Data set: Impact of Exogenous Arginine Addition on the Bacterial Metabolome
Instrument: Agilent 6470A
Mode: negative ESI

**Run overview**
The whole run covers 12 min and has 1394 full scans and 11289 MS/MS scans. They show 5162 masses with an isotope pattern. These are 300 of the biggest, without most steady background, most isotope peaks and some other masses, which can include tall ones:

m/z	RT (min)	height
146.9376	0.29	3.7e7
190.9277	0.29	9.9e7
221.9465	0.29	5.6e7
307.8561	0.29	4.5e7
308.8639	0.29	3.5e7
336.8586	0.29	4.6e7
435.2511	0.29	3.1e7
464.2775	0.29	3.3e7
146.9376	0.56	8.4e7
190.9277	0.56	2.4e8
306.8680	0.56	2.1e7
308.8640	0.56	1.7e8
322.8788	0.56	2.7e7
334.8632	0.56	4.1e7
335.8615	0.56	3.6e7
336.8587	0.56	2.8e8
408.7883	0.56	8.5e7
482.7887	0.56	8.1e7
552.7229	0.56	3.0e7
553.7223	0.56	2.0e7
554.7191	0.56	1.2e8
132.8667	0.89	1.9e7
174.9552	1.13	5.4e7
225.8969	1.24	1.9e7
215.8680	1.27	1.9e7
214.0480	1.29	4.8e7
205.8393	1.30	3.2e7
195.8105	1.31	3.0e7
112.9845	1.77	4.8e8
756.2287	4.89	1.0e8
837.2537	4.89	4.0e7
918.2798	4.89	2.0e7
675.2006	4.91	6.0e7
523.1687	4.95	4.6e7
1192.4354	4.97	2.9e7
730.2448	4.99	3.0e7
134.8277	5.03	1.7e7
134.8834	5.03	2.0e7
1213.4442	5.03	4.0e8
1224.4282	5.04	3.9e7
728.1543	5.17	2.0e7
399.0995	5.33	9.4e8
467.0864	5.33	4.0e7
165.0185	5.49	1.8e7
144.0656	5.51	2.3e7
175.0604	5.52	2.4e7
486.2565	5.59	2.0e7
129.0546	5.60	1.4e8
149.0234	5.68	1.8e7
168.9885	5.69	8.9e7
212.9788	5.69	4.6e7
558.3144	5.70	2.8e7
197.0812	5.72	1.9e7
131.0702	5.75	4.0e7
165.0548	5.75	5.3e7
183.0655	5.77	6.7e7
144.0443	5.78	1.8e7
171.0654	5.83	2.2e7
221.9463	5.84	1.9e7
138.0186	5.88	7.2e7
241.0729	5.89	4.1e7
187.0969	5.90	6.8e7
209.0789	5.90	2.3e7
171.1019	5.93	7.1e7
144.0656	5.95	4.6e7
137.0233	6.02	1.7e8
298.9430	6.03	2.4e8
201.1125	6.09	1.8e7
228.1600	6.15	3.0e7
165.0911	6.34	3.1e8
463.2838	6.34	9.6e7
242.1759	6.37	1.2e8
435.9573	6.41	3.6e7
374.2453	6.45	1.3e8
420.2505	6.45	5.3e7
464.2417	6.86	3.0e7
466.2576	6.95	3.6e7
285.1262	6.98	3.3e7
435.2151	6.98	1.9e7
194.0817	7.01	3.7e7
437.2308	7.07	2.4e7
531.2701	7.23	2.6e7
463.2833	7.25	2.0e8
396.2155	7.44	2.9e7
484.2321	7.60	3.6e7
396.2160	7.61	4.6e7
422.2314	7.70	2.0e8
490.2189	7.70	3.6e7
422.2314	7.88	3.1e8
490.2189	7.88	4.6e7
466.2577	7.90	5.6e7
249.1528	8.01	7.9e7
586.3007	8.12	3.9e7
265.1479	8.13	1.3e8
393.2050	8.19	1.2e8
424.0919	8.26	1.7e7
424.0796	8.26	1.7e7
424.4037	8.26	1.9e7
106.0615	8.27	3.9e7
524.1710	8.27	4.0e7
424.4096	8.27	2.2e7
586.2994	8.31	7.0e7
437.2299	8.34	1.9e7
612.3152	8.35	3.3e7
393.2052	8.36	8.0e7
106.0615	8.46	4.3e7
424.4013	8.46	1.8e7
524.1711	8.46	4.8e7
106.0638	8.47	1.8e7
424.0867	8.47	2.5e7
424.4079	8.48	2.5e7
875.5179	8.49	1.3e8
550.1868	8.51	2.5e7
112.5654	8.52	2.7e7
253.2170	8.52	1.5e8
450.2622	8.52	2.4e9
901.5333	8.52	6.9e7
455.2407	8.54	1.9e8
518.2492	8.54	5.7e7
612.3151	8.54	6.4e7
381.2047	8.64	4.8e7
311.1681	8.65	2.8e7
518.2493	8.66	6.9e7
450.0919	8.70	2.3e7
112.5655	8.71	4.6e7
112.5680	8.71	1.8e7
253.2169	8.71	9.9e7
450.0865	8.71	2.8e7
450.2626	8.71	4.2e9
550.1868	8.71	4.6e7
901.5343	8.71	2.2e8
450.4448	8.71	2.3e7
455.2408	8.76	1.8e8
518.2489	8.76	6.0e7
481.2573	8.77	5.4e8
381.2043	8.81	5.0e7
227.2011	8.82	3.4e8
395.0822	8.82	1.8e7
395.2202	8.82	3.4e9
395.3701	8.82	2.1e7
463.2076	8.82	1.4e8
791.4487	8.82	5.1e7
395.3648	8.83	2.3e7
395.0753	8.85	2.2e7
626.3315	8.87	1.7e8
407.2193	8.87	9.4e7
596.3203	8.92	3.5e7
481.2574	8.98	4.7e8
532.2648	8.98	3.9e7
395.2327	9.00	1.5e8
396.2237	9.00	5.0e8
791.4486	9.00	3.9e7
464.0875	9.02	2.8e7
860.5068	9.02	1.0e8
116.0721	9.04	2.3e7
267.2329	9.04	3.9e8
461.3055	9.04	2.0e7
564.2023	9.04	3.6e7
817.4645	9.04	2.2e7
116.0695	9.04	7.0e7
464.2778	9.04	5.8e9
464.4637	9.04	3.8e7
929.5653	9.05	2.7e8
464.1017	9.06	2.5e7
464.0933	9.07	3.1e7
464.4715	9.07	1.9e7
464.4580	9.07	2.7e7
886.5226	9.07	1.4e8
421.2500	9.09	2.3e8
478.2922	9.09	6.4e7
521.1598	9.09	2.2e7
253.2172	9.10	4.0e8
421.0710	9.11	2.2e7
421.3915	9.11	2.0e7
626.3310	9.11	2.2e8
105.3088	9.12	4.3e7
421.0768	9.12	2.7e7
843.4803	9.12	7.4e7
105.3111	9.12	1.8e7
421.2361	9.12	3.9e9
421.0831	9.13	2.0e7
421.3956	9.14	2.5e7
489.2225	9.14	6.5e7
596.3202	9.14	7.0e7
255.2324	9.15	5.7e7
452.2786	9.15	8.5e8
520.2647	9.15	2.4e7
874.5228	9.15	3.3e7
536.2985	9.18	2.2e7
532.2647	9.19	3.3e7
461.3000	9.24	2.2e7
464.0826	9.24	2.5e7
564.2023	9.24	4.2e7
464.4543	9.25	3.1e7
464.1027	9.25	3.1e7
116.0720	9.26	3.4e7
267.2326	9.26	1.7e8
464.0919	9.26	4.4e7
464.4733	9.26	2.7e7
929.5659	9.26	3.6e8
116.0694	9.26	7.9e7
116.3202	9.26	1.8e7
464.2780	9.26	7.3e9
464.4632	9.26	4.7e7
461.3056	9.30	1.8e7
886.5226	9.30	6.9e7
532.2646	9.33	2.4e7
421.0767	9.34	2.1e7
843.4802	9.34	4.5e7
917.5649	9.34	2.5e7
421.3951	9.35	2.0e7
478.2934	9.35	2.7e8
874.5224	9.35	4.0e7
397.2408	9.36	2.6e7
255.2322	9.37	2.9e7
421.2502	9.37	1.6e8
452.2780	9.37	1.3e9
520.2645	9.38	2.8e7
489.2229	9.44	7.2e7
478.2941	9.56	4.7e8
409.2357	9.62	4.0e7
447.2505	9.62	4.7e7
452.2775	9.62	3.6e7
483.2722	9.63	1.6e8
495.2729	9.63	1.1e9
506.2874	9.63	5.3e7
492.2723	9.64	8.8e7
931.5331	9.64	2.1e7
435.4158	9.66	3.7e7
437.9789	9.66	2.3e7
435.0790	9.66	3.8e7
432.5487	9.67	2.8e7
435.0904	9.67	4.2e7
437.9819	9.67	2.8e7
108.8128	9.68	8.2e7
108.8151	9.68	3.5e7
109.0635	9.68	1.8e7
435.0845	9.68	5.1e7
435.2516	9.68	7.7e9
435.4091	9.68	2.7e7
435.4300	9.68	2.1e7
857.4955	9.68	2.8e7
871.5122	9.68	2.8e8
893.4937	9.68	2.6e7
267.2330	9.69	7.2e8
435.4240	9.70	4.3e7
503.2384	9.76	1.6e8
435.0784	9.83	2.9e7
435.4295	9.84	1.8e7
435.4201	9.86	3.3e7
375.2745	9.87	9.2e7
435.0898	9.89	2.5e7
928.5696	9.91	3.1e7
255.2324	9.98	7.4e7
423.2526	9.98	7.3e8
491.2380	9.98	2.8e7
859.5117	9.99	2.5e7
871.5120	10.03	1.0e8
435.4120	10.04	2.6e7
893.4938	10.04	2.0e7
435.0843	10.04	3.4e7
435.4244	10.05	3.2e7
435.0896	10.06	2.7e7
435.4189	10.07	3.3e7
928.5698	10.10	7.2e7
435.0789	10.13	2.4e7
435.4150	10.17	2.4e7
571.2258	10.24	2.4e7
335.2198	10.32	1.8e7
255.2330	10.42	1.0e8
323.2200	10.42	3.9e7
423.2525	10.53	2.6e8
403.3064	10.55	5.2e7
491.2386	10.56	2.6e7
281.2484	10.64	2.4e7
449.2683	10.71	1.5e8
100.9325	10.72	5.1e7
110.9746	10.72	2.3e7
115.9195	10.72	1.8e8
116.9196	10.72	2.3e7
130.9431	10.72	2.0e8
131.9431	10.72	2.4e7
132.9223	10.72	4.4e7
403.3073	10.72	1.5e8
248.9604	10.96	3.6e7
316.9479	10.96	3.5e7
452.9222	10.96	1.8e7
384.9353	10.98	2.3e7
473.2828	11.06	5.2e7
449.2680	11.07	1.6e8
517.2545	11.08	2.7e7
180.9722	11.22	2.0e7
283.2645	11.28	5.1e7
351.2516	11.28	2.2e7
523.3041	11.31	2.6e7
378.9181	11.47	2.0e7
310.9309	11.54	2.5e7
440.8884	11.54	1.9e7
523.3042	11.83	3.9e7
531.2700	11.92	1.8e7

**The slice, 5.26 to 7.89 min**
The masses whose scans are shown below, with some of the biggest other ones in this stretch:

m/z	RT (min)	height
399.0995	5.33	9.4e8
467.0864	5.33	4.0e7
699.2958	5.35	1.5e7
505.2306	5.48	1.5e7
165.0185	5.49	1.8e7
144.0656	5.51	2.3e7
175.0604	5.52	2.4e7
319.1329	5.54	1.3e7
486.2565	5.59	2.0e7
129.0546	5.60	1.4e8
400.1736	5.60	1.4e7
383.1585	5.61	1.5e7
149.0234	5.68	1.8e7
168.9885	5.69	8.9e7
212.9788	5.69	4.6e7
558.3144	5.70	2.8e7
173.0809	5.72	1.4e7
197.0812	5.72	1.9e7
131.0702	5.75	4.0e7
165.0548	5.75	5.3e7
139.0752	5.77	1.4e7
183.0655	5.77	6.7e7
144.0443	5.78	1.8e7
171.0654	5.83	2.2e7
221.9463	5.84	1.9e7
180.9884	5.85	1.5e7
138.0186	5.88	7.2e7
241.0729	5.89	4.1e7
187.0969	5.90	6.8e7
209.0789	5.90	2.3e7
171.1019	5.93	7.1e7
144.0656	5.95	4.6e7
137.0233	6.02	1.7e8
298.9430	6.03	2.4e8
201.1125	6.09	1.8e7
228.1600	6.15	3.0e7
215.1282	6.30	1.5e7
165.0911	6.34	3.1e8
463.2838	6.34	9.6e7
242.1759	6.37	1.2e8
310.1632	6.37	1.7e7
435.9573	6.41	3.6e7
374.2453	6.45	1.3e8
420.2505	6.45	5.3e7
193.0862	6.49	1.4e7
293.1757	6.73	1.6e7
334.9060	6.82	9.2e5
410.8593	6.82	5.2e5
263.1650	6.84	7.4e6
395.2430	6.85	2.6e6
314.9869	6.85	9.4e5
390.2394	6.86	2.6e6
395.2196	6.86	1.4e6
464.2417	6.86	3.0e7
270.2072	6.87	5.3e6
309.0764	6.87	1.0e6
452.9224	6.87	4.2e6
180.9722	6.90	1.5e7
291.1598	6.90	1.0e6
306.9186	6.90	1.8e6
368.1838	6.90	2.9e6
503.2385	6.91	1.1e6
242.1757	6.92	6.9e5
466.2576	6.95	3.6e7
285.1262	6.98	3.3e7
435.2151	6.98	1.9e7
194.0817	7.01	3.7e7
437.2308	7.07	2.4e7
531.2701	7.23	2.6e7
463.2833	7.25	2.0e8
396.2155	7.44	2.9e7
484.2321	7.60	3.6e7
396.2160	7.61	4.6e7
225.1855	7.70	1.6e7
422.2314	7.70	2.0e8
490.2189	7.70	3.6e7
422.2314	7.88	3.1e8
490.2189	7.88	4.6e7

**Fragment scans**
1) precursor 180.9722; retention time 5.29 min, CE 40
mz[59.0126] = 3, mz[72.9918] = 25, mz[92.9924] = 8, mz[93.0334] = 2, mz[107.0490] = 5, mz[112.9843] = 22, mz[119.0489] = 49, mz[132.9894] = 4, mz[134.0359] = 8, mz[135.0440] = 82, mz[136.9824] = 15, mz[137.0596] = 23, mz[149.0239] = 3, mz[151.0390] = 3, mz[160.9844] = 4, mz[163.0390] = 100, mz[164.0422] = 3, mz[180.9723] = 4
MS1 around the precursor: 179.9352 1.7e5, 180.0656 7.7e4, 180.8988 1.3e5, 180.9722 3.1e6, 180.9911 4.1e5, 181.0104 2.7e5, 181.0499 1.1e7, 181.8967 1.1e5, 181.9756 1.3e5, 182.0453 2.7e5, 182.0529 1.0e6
Likely inorganic or metal-containing ion. A better scan would help confirm this. Estimated probability 0.78. The spectrum may be mixed.

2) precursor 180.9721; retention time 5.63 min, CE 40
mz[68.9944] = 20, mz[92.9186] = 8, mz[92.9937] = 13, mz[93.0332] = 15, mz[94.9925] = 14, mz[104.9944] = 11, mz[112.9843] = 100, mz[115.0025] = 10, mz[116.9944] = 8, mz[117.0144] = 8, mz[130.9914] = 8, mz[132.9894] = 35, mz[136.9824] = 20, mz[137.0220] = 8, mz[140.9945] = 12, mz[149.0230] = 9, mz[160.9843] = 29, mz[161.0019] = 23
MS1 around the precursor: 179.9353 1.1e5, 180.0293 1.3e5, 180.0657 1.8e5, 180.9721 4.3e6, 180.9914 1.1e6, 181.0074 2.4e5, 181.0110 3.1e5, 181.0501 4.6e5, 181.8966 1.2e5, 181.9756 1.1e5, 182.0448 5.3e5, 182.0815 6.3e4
Precursor loses CO2 to 136.9824. Formula: undetermined. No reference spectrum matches.

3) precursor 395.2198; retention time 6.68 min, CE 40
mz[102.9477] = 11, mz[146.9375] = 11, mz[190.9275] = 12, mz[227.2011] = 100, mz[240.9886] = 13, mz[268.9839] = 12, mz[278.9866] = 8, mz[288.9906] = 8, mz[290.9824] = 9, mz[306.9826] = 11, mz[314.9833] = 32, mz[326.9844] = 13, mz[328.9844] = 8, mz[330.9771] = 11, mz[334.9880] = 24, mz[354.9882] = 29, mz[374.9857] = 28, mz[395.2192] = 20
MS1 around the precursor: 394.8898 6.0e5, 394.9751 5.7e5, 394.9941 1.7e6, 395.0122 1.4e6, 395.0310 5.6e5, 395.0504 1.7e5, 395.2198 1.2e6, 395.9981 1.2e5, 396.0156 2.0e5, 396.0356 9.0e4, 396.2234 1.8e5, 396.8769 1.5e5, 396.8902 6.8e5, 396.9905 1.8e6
C18H36O7P-; most likely C18H37O7P as [M-H]-. No structure assigned. Much of the strong signal is not assigned to this ion. The spectrum may be mixed.

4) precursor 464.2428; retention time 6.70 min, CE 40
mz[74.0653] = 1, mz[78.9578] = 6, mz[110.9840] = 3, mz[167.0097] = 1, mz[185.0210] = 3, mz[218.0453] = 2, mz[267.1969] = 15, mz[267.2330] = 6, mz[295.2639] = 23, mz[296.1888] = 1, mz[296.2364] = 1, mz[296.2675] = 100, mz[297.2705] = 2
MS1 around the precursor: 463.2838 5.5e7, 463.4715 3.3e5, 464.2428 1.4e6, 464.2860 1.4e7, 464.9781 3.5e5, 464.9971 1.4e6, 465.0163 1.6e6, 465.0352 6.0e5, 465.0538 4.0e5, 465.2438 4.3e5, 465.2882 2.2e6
Ion formula C21H39NO8P-; adduct and structure open. A better scan would help confirm this. Much of the strong signal is not assigned to this ion. The spectrum may be mixed.

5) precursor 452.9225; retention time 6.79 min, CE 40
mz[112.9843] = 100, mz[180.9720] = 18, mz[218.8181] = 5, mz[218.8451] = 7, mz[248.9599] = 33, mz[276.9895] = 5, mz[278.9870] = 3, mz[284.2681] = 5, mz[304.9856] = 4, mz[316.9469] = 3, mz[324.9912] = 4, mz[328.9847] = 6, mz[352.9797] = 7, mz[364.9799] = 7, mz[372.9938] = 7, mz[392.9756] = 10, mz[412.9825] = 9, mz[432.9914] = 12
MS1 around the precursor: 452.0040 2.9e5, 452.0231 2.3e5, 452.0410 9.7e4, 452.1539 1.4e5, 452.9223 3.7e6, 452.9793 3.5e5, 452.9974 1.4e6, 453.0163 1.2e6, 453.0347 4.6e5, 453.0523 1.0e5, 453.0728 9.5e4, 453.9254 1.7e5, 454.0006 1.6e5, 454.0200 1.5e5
Likely inorganic or metal-containing ion. A better scan would help confirm this. Estimated probability 0.78. The spectrum may be mixed.

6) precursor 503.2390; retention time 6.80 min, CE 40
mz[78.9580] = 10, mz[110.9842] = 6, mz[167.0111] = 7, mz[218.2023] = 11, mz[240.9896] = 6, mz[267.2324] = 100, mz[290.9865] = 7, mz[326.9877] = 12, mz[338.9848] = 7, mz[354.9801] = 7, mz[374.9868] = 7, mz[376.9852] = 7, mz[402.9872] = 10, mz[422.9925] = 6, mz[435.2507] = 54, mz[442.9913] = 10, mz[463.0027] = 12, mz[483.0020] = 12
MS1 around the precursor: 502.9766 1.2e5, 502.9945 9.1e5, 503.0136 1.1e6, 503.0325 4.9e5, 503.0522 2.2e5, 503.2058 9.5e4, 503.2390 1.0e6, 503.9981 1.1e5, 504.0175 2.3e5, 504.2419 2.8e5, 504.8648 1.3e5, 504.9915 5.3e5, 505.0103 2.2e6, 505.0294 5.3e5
Likely the lipid LPA 18:1 (C21H41O7P, [M-H+HCOONa]-). This ion alone may not settle the call. Estimated probability 0.76. The spectrum may be mixed.
Assigned peaks:
  435.2507 C21H40O7P- loss of CHNaO2
  290.9865 C7H9NaO9P-
  267.2324 C17H31O2-
  218.2023 C16H26-•
  78.9580 O3P-

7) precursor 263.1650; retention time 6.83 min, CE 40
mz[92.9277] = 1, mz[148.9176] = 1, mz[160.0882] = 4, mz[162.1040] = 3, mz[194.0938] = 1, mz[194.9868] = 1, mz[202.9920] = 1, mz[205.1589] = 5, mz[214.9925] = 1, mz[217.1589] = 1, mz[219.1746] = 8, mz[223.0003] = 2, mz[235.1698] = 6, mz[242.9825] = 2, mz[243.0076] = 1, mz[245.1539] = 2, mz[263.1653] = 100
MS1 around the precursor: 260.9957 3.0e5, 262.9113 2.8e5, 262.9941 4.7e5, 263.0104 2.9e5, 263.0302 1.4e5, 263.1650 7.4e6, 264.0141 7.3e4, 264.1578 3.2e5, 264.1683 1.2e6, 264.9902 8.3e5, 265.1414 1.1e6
Ion formula C16H23O3-; adduct and structure open. Estimated probability 1.00.
Assigned peaks:
  263.1653 C16H23O3- (precursor)
  245.1539 C16H21O2- loss of H2O
  235.1698 C15H23O2- loss of CO
  219.1746 C15H23O- loss of CO2
  217.1589 C15H21O- loss of CH2O2
  205.1589 C14H21O- loss of C2H2O2
  194.0938 C11H14O3-•
  162.1040 C11H14O-•
  160.0882 C11H12O-•

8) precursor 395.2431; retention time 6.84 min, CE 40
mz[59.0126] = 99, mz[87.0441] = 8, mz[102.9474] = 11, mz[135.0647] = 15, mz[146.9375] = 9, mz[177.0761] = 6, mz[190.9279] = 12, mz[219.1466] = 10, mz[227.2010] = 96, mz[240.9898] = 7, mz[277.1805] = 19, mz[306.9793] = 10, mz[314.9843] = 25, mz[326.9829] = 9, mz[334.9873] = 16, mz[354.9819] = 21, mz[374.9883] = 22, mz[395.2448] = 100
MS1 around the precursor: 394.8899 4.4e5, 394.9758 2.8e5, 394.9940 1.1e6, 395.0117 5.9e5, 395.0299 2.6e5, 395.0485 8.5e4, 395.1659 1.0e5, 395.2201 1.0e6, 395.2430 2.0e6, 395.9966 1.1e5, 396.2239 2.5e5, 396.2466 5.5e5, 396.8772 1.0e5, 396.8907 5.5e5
Tentatively CC(C)(C)c1cc(CCC(=O)OCC(CO)(CO)CO)cc(C(C)(C)C)c1O or a related isomer (C22H36O6, [M-H]-). Estimated probability 0.50. The spectrum may be mixed.
Possible structures for C22H36O6 [M-H]- (probability):
  CC(C)(C)c1cc(CCC(=O)OCC(CO)(CO)CO)cc(C(C)(C)C)c1O 0.16
  not listed 0.84
Assigned peaks:
  395.2448 C22H35O6- (precursor)
  277.1805 C17H25O3-
  227.2010 C14H27O2-
  177.0761 C7H13O5-
  135.0647 C5H11O4-
  87.0441 C4H7O2-
  59.0126 C2H3O2-

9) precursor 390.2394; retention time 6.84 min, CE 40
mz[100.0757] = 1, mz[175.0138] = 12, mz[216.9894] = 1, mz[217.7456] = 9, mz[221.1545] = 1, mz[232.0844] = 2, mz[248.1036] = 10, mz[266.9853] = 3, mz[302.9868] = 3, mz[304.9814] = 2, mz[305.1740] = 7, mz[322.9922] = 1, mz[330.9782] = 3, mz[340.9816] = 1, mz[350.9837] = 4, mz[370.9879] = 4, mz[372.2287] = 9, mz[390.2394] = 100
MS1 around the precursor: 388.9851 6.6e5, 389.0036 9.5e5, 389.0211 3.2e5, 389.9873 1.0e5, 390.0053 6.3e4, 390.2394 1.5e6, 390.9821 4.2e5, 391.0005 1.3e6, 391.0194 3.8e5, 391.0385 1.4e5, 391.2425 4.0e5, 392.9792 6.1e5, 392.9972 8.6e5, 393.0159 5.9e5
C21H32N3O4-; most likely C21H33N3O4 as [M-H]-. No structure assigned. Estimated probability 0.77.
Possible structures for C21H33N3O4 [M-H]- (probability):
  CC(C)(C)C(=O)Nc1cc(NC(=O)C(C)(C)C)c(O)c(NC(=O)C(C)(C)C)c1 (in silico) 0.14
  CC(C)(C)NC(=O)c1cc(NC(=O)C(C)(C)C)c(O)c(NC(=O)C(C)(C)C)c1 0.04
  not listed 0.82
Assigned peaks:
  390.2394 C21H32N3O4- (precursor)
  372.2287 C21H30N3O3- loss of H2O
  305.1740 C18H25O4- loss of C3H7N3
  248.1036 C12H14N3O3-
  232.0844 C12H12N2O3-•
  221.1545 C14H21O2-
  100.0757 C5H10NO-

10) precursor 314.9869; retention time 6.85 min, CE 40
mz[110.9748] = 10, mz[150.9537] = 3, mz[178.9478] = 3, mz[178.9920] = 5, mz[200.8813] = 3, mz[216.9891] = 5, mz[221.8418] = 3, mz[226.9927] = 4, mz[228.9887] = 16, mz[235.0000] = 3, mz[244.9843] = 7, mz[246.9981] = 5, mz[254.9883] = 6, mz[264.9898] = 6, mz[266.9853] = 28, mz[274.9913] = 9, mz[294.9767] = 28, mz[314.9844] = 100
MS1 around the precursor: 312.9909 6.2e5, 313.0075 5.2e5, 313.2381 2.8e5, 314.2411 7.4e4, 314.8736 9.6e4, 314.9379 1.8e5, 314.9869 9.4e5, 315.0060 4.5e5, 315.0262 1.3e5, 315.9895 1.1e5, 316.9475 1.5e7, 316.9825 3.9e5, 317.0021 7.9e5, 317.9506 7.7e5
Best ion formula, uncertain: C18H4O4P-. May be an in-source fragment. The spectrum may be mixed.

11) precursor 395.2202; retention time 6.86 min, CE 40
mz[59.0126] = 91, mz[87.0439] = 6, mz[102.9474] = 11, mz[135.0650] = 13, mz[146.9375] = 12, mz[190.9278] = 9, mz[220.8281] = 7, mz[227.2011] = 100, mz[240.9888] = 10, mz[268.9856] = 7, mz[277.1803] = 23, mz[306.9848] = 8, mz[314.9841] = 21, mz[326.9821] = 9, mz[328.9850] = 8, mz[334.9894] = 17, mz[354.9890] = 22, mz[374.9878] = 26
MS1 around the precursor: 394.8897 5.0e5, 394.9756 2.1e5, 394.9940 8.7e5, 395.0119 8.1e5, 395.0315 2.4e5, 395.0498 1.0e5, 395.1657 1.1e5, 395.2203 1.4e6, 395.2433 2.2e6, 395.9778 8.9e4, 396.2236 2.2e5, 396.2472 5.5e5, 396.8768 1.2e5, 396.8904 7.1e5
C18H36O7P-; most likely C18H37O7P as [M-H]-. No structure assigned. Estimated probability 0.89. Likely class: Glycerophospholipids. The spectrum may be mixed.
Possible structures for C18H37O7P [M-H]- (probability):
  (2-methoxy-3-phosphonooxypropyl) tetradecanoate, CCCCCCCCCCCCCC(=O)OCC(COP(=O)(O)O)OC 0.11
  CCCCCCCCCCCCCC(=O)OCC(O)COP(=O)(O)OC (in silico) 0.09
  CCCCCCCCCCCCCC(=O)OC(CO)COP(=O)(O)OC (in silico) 0.03
  not listed 0.77
Assigned peaks:
  277.1803 C17H25O3-
  227.2011 C14H27O2-
  135.0650 C5H11O4-
  87.0439 C4H7O2-
  59.0126 C2H3O2-

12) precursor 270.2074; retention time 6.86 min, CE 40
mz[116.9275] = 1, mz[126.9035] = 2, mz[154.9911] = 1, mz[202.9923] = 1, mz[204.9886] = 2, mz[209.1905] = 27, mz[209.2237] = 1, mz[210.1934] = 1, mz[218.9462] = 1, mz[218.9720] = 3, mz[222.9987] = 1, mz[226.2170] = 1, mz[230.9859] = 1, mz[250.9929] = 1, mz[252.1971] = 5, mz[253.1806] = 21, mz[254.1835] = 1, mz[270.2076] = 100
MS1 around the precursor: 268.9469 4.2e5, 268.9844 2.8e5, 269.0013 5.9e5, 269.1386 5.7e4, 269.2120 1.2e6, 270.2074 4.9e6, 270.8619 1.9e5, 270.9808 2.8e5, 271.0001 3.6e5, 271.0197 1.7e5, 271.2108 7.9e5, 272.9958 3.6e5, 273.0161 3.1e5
Precursor loses NH3 to 253.1806, H2O to 252.1971. Candidate ion formulas, none certain: C15H28NO3- 0.95. Top candidate: [M-H]- of C15H29NO3. Assuming C15H28NO3-: peaks explained: 253.1806 C15H25O3-, 252.1971 C15H26NO2-, 226.2170 C14H28NO-, 209.1905 C14H25O-. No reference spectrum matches.

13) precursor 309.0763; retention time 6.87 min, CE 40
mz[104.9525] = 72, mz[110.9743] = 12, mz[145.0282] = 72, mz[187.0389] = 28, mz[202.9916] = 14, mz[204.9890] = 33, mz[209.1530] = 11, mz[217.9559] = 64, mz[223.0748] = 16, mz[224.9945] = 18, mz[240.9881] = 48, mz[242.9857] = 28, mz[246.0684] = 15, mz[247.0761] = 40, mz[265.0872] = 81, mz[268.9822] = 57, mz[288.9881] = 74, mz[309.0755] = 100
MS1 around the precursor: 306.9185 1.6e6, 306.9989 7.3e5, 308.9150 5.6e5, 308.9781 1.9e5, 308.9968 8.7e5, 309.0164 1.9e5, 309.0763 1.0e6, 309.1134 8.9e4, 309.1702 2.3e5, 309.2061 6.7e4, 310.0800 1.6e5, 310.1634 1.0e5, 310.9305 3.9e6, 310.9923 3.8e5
C18H13O5-; most likely C18H14O5 as [M-H]-. No structure assigned. The spectrum may be mixed.

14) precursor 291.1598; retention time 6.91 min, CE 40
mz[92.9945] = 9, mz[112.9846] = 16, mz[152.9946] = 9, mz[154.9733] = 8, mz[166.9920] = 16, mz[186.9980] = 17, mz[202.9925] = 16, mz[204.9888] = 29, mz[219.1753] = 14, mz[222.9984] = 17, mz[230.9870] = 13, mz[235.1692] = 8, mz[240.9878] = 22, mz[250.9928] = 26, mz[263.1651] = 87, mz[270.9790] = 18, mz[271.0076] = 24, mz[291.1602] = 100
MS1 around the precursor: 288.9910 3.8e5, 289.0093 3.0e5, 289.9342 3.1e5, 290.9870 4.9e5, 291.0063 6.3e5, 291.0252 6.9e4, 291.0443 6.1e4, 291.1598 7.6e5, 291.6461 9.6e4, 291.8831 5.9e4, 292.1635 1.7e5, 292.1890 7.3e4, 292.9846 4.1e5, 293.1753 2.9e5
Best ion formula, uncertain: C17H23O4-. This ion alone may not settle the call. The spectrum may be mixed.

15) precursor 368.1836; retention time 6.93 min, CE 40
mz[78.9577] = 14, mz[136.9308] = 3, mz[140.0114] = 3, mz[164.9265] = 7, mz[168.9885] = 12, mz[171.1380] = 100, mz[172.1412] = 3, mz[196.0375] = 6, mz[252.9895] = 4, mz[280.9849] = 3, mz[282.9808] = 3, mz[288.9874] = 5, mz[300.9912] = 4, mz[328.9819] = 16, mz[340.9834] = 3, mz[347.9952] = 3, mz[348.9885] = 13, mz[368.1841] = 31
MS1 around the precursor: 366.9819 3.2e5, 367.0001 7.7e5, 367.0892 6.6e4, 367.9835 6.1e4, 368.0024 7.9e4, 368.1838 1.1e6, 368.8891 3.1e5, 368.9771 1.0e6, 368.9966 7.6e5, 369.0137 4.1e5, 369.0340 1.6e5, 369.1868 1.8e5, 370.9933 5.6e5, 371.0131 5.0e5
lysophosphatidylethanolamine; LPE 10:0; C15H32NO7P; [M-H]-.
Assigned peaks:
  368.1841 C15H31NO7P- (precursor)
  196.0375 C5H11NO5P-
  171.1380 C10H19O2-
  78.9577 O3P-

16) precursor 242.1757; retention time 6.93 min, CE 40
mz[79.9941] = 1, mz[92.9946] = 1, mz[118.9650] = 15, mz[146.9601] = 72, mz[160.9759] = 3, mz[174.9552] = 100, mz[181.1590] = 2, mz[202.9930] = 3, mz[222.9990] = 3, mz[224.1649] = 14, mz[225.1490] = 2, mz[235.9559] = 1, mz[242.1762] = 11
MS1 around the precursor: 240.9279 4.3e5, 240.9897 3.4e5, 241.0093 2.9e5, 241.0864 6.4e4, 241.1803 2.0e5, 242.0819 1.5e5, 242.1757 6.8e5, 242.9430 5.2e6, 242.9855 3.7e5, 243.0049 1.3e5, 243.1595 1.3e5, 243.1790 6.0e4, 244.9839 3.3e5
C13H24NO3-; most likely C13H25NO3 as [M-H]-. No structure assigned. Much of the strong signal is not assigned to this ion.

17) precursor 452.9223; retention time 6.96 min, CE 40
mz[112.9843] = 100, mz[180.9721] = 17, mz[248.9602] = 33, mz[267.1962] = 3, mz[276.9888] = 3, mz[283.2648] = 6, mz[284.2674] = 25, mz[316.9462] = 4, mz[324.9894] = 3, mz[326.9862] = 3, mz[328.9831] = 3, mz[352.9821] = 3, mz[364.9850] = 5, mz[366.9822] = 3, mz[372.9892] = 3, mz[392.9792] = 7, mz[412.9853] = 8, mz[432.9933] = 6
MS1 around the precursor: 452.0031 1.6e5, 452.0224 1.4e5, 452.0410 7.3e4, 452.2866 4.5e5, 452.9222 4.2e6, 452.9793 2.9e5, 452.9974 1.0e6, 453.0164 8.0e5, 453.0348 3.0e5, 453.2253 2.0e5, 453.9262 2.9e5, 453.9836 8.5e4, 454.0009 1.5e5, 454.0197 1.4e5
Likely inorganic or metal-containing ion. Estimated probability 0.80.

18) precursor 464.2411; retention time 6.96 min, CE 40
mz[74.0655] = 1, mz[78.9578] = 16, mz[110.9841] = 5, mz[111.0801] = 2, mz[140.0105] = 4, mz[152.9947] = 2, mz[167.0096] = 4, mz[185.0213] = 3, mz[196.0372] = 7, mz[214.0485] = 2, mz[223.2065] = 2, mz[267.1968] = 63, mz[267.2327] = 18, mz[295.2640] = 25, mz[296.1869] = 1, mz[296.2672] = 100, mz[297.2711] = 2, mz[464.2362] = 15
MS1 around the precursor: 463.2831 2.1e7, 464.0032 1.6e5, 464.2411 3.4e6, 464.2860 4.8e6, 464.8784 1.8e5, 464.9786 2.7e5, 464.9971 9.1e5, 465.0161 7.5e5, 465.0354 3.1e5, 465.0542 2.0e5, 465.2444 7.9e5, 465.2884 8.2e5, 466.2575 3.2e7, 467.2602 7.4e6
Ion formula C21H39NO8P-; adduct and structure open. Estimated probability 0.95. Likely class: Glycerophospholipids. The spectrum may be mixed.
Assigned peaks:
  464.2362 C21H39NO8P- (precursor)
  295.2640 C19H35O2-
  267.2327 C17H31O2-
  267.1968 C16H27O3-
  196.0372 C5H11NO5P-
  167.0096 C4H8O5P-
  110.9841 CH4O4P-
  78.9578 O3P-

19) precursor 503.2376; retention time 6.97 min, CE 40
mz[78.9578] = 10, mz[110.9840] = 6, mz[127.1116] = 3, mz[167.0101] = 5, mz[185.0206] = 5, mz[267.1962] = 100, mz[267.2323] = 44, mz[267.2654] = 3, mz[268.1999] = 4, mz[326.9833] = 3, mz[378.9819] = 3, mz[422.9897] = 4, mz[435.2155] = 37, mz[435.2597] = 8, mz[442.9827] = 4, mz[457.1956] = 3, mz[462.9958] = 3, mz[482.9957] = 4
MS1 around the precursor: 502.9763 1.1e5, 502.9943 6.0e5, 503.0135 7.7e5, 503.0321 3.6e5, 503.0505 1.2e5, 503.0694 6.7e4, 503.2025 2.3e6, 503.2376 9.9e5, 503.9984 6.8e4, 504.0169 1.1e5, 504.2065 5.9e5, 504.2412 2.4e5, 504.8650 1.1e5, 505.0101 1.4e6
Candidate ion formulas, none certain: C24H40O9P- 0.43. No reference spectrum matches. The spectrum may be mixed.

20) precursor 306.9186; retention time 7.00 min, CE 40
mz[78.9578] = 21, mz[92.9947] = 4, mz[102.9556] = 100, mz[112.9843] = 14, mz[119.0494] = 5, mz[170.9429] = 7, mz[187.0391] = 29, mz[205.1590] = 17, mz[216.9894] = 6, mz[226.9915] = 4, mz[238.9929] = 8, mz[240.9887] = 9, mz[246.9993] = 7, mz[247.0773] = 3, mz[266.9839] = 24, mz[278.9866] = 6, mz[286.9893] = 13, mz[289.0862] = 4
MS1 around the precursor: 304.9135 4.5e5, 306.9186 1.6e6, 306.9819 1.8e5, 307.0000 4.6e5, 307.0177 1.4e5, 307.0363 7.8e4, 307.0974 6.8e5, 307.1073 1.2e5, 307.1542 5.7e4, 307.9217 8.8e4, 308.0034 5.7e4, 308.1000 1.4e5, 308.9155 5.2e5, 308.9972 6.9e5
Likely inorganic or metal-containing ion. A better scan would help confirm this. Estimated probability 0.78. The spectrum may be mixed.

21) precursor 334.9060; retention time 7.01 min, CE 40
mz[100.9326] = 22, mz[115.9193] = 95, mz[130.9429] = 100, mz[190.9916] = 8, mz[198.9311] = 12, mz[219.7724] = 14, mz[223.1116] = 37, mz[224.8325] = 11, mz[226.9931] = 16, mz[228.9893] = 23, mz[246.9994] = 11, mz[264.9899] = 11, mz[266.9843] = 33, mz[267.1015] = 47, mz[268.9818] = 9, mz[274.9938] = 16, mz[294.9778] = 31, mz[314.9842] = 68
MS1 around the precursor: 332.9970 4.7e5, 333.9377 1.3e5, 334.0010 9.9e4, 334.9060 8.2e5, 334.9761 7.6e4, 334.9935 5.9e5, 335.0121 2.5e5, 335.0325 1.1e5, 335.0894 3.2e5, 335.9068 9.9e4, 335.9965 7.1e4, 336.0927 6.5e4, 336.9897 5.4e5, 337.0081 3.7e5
Likely inorganic or metal-containing ion. Estimated probability 0.80. The spectrum may be mixed.

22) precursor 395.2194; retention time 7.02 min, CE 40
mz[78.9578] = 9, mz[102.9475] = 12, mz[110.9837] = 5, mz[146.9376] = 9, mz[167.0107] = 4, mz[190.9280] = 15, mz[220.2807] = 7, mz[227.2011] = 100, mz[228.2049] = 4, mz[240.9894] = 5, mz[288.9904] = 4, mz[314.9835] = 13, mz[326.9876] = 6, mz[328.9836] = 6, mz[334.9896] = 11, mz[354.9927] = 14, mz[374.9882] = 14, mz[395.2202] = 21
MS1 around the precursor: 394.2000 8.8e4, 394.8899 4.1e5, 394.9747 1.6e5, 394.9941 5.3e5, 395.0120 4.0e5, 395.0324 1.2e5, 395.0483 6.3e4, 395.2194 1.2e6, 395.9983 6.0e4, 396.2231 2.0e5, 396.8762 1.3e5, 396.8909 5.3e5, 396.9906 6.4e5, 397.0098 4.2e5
C18H36O7P-; most likely C18H37O7P as [M-H]-. No structure assigned. Estimated probability 0.95. Likely class: Glycerophospholipids.
Possible structures for C18H37O7P [M-H]- (probability):
  (2-methoxy-3-phosphonooxypropyl) tetradecanoate, CCCCCCCCCCCCCC(=O)OCC(COP(=O)(O)O)OC 0.11
  CCCCCCCCCCCCCC(=O)OCC(O)COP(=O)(O)OC (in silico) 0.09
  CCCCCCCCCCCCCC(=O)OC(CO)COP(=O)(O)OC (in silico) 0.03
  not listed 0.77
Assigned peaks:
  395.2202 C18H36O7P- (precursor)
  227.2011 C14H27O2-
  110.9837 CH4O4P-
  78.9578 O3P-

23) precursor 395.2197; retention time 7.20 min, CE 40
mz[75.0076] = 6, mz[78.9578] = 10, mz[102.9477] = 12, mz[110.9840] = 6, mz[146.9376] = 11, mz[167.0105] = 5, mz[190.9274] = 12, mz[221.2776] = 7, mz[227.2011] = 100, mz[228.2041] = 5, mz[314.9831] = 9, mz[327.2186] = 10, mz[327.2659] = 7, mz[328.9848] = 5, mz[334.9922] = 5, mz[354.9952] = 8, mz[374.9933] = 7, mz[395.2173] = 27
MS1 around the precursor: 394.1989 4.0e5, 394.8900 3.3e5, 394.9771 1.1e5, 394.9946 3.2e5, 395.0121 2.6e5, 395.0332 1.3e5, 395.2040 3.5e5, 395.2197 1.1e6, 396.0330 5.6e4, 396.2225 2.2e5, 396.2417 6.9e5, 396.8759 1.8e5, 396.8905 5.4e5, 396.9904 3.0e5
C18H36O7P-; most likely C18H37O7P as [M-H]-. No structure assigned. Estimated probability 0.89. Likely class: Glycerophospholipids. A better scan would help confirm this. The spectrum may be mixed.
Possible structures for C18H37O7P [M-H]- (probability):
  (2-methoxy-3-phosphonooxypropyl) tetradecanoate, CCCCCCCCCCCCCC(=O)OCC(COP(=O)(O)O)OC 0.09
  CCCCCCCCCCCCCC(=O)OCC(O)COP(=O)(O)OC (in silico) 0.07
  not listed 0.84
Assigned peaks:
  395.2173 C18H36O7P- (precursor)
  227.2011 C14H27O2-
  167.0105 C4H8O5P-
  110.9840 CH4O4P-
  78.9578 O3P-
  75.0076 C2H3O3-

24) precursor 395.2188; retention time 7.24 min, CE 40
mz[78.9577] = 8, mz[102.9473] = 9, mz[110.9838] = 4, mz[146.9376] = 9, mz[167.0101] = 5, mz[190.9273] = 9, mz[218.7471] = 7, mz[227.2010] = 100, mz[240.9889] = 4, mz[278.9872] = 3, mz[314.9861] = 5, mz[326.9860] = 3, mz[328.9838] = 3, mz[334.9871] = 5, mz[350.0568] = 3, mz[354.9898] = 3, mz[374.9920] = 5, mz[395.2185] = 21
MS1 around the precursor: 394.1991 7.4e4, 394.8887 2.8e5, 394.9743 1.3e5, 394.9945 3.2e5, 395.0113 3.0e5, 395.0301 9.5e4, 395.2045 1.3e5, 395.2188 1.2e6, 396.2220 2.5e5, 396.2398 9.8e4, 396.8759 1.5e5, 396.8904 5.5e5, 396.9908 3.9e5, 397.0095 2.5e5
C18H36O7P-; most likely C18H37O7P as [M-H]-. No structure assigned. Estimated probability 0.94. Likely class: Glycerophospholipids.
Possible structures for C18H37O7P [M-H]- (probability):
  (2-methoxy-3-phosphonooxypropyl) tetradecanoate, CCCCCCCCCCCCCC(=O)OCC(COP(=O)(O)O)OC 0.11
  CCCCCCCCCCCCCC(=O)OCC(O)COP(=O)(O)OC (in silico) 0.09
  CCCCCCCCCCCCCC(=O)OC(CO)COP(=O)(O)OC (in silico) 0.03
  not listed 0.77
Assigned peaks:
  395.2185 C18H36O7P- (precursor)
  227.2010 C14H27O2-
  167.0101 C4H8O5P-
  110.9838 CH4O4P-
  78.9577 O3P-

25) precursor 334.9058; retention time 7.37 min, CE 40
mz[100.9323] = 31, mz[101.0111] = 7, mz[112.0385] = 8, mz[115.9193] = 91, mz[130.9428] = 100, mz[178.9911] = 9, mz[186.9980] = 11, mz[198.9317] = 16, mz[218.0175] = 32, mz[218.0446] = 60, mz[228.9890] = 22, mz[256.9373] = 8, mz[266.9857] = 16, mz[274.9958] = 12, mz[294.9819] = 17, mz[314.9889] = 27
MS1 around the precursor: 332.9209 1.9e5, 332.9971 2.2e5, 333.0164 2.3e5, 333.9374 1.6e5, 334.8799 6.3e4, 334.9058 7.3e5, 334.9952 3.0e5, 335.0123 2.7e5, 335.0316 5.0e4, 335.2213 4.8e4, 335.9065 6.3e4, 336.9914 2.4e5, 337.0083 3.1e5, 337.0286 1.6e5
Likely inorganic or metal-containing ion. Estimated probability 0.80. The spectrum may be mixed.

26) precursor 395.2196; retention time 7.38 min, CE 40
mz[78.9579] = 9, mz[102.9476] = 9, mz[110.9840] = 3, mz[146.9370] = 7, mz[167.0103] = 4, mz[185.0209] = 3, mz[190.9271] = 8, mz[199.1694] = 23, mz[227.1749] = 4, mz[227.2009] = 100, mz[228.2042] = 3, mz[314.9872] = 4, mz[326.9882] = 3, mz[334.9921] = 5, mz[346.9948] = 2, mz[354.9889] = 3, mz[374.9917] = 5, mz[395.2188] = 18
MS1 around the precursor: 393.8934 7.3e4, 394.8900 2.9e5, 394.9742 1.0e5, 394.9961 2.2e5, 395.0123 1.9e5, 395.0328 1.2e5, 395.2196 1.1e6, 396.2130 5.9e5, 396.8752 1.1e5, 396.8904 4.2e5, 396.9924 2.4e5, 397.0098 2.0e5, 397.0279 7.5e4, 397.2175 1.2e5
C18H36O7P-; most likely C18H37O7P as [M-H]-. No structure assigned. Estimated probability 0.94. Likely class: Glycerophospholipids.
Possible structures for C18H37O7P [M-H]- (probability):
  (2-methoxy-3-phosphonooxypropyl) tetradecanoate, CCCCCCCCCCCCCC(=O)OCC(COP(=O)(O)O)OC 0.09
  CCCCCCCCCCCCCC(=O)OCC(O)COP(=O)(O)OC (in silico) 0.04
  not listed 0.87
Assigned peaks:
  395.2188 C18H36O7P- (precursor)
  227.2009 C14H27O2-
  199.1694 C12H23O2-
  167.0103 C4H8O5P-
  78.9579 O3P-

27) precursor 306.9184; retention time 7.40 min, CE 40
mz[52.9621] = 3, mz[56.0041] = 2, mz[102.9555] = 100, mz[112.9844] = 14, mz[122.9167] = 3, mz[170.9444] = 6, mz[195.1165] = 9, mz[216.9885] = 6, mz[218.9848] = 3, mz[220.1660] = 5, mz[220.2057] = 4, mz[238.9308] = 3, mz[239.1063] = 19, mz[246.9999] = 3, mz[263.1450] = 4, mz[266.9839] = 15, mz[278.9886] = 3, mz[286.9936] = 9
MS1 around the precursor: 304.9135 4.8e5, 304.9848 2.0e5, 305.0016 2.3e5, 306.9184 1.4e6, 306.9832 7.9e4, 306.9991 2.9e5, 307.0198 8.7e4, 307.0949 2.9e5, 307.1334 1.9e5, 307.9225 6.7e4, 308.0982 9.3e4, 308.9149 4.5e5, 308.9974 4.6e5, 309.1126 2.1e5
Likely inorganic or metal-containing ion. Estimated probability 0.80.

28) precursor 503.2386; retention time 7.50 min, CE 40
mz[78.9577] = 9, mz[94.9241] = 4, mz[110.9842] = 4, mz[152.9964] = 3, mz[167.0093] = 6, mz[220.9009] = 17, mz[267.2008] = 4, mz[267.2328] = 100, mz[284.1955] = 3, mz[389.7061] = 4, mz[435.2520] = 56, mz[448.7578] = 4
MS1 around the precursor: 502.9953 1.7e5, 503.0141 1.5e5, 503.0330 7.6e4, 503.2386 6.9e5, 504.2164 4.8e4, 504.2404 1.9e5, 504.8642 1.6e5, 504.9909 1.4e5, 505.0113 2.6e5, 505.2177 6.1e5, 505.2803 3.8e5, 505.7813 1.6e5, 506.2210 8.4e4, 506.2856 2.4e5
Likely the lipid LPA 18:1 (C21H41O7P, [M-H+HCOONa]-). This ion alone may not settle the call. Estimated probability 0.76.
Assigned peaks:
  435.2520 C21H40O7P- loss of CHNaO2
  267.2328 C17H31O2-
  78.9577 O3P-

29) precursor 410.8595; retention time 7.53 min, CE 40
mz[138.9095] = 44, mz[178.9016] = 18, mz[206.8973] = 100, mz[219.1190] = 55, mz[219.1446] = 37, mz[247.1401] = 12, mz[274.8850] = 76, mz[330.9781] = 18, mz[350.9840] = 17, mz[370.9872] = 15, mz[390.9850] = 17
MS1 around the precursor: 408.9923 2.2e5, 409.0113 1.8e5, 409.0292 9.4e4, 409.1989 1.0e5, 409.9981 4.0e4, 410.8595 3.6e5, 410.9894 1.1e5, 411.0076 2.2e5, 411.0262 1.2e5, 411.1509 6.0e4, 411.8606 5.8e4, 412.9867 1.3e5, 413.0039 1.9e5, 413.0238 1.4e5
Likely inorganic or metal-containing ion. Estimated probability 0.80. The spectrum may be mixed.

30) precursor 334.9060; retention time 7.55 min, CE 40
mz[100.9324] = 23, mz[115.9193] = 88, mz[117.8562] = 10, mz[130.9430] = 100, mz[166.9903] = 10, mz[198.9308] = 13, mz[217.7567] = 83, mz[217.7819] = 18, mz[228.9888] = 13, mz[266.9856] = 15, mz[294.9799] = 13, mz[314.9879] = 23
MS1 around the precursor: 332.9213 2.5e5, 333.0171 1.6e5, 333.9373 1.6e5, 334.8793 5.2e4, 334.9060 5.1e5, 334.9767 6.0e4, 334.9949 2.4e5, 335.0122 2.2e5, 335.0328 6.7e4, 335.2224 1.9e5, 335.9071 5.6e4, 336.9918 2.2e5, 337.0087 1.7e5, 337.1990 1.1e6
Likely inorganic or metal-containing ion. Estimated probability 0.80. The spectrum may be mixed.

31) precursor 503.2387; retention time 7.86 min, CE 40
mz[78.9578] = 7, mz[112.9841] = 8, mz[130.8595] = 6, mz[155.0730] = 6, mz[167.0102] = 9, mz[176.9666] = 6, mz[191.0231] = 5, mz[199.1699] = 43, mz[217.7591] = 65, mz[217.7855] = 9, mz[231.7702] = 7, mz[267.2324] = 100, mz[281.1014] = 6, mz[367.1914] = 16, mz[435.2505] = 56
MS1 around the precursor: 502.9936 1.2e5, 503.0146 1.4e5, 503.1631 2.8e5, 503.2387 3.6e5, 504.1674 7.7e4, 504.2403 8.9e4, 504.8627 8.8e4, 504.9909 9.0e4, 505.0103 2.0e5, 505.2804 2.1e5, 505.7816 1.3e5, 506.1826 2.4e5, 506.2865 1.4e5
Likely the lipid LPA 18:1 (C21H41O7P, [M-H+HCOONa]-). This ion alone may not settle the call. Estimated probability 0.83. The spectrum may be mixed.
Assigned peaks:
  435.2505 C21H40O7P- loss of CHNaO2
  267.2324 C17H31O2-
  199.1699 C12H23O2-
  112.9841 C2H2NaO4-
  78.9578 O3P-

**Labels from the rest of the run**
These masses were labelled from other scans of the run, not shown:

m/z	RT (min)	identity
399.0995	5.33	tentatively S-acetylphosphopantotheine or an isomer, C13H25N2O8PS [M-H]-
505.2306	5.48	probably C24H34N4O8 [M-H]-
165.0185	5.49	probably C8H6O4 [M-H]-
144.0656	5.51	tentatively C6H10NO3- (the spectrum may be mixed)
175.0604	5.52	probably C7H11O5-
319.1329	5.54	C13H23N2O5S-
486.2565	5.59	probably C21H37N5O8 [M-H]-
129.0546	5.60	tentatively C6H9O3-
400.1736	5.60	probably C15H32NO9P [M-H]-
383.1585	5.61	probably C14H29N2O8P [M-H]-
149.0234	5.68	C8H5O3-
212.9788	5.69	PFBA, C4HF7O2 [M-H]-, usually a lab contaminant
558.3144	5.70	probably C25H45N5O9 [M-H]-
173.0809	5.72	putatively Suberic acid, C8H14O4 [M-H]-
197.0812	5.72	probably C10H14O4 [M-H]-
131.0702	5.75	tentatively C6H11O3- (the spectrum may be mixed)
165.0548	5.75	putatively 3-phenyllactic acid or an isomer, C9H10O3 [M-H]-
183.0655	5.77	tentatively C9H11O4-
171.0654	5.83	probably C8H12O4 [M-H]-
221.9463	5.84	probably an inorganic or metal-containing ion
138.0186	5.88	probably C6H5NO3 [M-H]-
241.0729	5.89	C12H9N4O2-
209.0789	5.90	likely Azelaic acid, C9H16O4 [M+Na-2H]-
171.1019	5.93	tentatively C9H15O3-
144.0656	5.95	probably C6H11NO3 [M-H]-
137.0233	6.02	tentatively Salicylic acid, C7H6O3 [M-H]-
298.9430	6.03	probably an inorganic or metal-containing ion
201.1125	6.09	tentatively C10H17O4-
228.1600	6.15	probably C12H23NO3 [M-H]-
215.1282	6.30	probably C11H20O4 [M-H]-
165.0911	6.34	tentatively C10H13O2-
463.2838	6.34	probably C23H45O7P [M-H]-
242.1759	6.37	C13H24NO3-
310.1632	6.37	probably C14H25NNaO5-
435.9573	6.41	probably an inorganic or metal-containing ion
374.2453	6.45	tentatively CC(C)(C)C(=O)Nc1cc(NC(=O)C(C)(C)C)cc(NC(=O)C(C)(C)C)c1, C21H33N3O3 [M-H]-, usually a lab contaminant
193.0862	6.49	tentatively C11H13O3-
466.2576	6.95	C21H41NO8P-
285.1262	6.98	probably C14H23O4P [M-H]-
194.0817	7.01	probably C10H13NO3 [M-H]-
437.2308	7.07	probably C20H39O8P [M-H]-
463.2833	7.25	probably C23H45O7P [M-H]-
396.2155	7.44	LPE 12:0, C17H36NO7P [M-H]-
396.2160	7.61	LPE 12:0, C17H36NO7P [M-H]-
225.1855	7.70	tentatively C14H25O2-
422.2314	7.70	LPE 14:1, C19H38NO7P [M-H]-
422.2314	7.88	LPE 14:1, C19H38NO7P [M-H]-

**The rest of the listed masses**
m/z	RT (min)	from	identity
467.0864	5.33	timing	probably [M-H+HCOONa]- of the molecule that gives 399.0995 (tentatively S-acetylphosphopantotheine or an isomer)
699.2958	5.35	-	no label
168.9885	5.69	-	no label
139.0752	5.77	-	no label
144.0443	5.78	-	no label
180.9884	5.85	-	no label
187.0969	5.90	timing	probably [M-H]- of the molecule that gives 209.0789 (likely Azelaic acid)
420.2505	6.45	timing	probably [M+HCOO]- of the molecule that gives 374.2453 (C21H33N3O3), usually a lab contaminant
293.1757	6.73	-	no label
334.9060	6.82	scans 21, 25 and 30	probably an inorganic or metal-containing ion
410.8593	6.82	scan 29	probably an inorganic or metal-containing ion
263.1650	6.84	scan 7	C16H23O3-
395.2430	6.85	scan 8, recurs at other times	tentatively CC(C)(C)c1cc(CCC(=O)OCC(CO)(CO)CO)cc(C(C)(C)C)c1O or an isomer, C22H36O6 [M-H]- (the spectrum may be mixed), usually a lab contaminant (perhaps background, or a peak's tail)
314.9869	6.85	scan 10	tentatively C18H4O4P- (the spectrum may be mixed)
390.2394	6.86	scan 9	probably C21H33N3O4 [M-H]-
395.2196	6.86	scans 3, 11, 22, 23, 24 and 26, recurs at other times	probably C18H37O7P [M-H]- (the spectrum may be mixed) (perhaps background, or a peak's tail)
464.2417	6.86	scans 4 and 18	probably C21H39NO8P- (the spectrum may be mixed)
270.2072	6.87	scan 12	no label
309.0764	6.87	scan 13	probably C18H14O5 [M-H]- (the spectrum may be mixed)
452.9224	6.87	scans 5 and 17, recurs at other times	probably an inorganic or metal-containing ion (perhaps background, or a peak's tail)
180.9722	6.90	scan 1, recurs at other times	probably an inorganic or metal-containing ion (perhaps background, or a peak's tail)
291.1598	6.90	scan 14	tentatively C17H23O4- (the spectrum may be mixed)
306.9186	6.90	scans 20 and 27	probably an inorganic or metal-containing ion
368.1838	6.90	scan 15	LPE 10:0, C15H32NO7P [M-H]-
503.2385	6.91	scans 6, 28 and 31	likely LPA 18:1, C21H41O7P [M-H+HCOONa]- (the spectrum may be mixed)
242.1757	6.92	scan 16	probably C13H25NO3 [M-H]- (the spectrum may be mixed)
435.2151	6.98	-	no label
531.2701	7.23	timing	probably [M-H+HCOONa]- of the molecule that gives 463.2833 (C23H45O7P)
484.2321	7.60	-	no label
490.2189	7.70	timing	probably [M-H+HCOONa]- of the molecule that gives 422.2314 (LPE 14:1)
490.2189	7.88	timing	probably [M-H+HCOONa]- of the molecule that gives 422.2314 (LPE 14:1)

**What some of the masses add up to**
- At 5.33 min, 2 masses probably come from one molecule, tentatively S-acetylphosphopantotheine or an isomer (C13H25N2O8PS): 399.0995 [M-H]- and 467.0864 [M-H+HCOONa]-.
- At 5.90 min, 2 masses probably come from one molecule, likely Azelaic acid (C9H16O4): 209.0789 [M+Na-2H]- and 187.0969 [M-H]-.
- At 6.45 min, 2 masses probably come from one molecule, tentatively CC(C)(C)C(=O)Nc1cc(NC(=O)C(C)(C)C)cc(NC(=O)C(C)(C)C)c1 (C21H33N3O3), usually a lab contaminant: 374.2453 [M-H]- and 420.2505 [M+HCOO]-.
- At 7.25 min, 2 masses probably come from one molecule, C23H45O7P: 463.2833 [M-H]- and 531.2701 [M-H+HCOONa]-.
- At 7.70 min, 2 masses probably come from one molecule, LPE 14:1 (C19H38NO7P): 422.2314 [M-H]- and 490.2189 [M-H+HCOONa]-.
- At 7.88 min, 2 masses probably come from one molecule, LPE 14:1 (C19H38NO7P): 422.2314 [M-H]- and 490.2189 [M-H+HCOONa]-.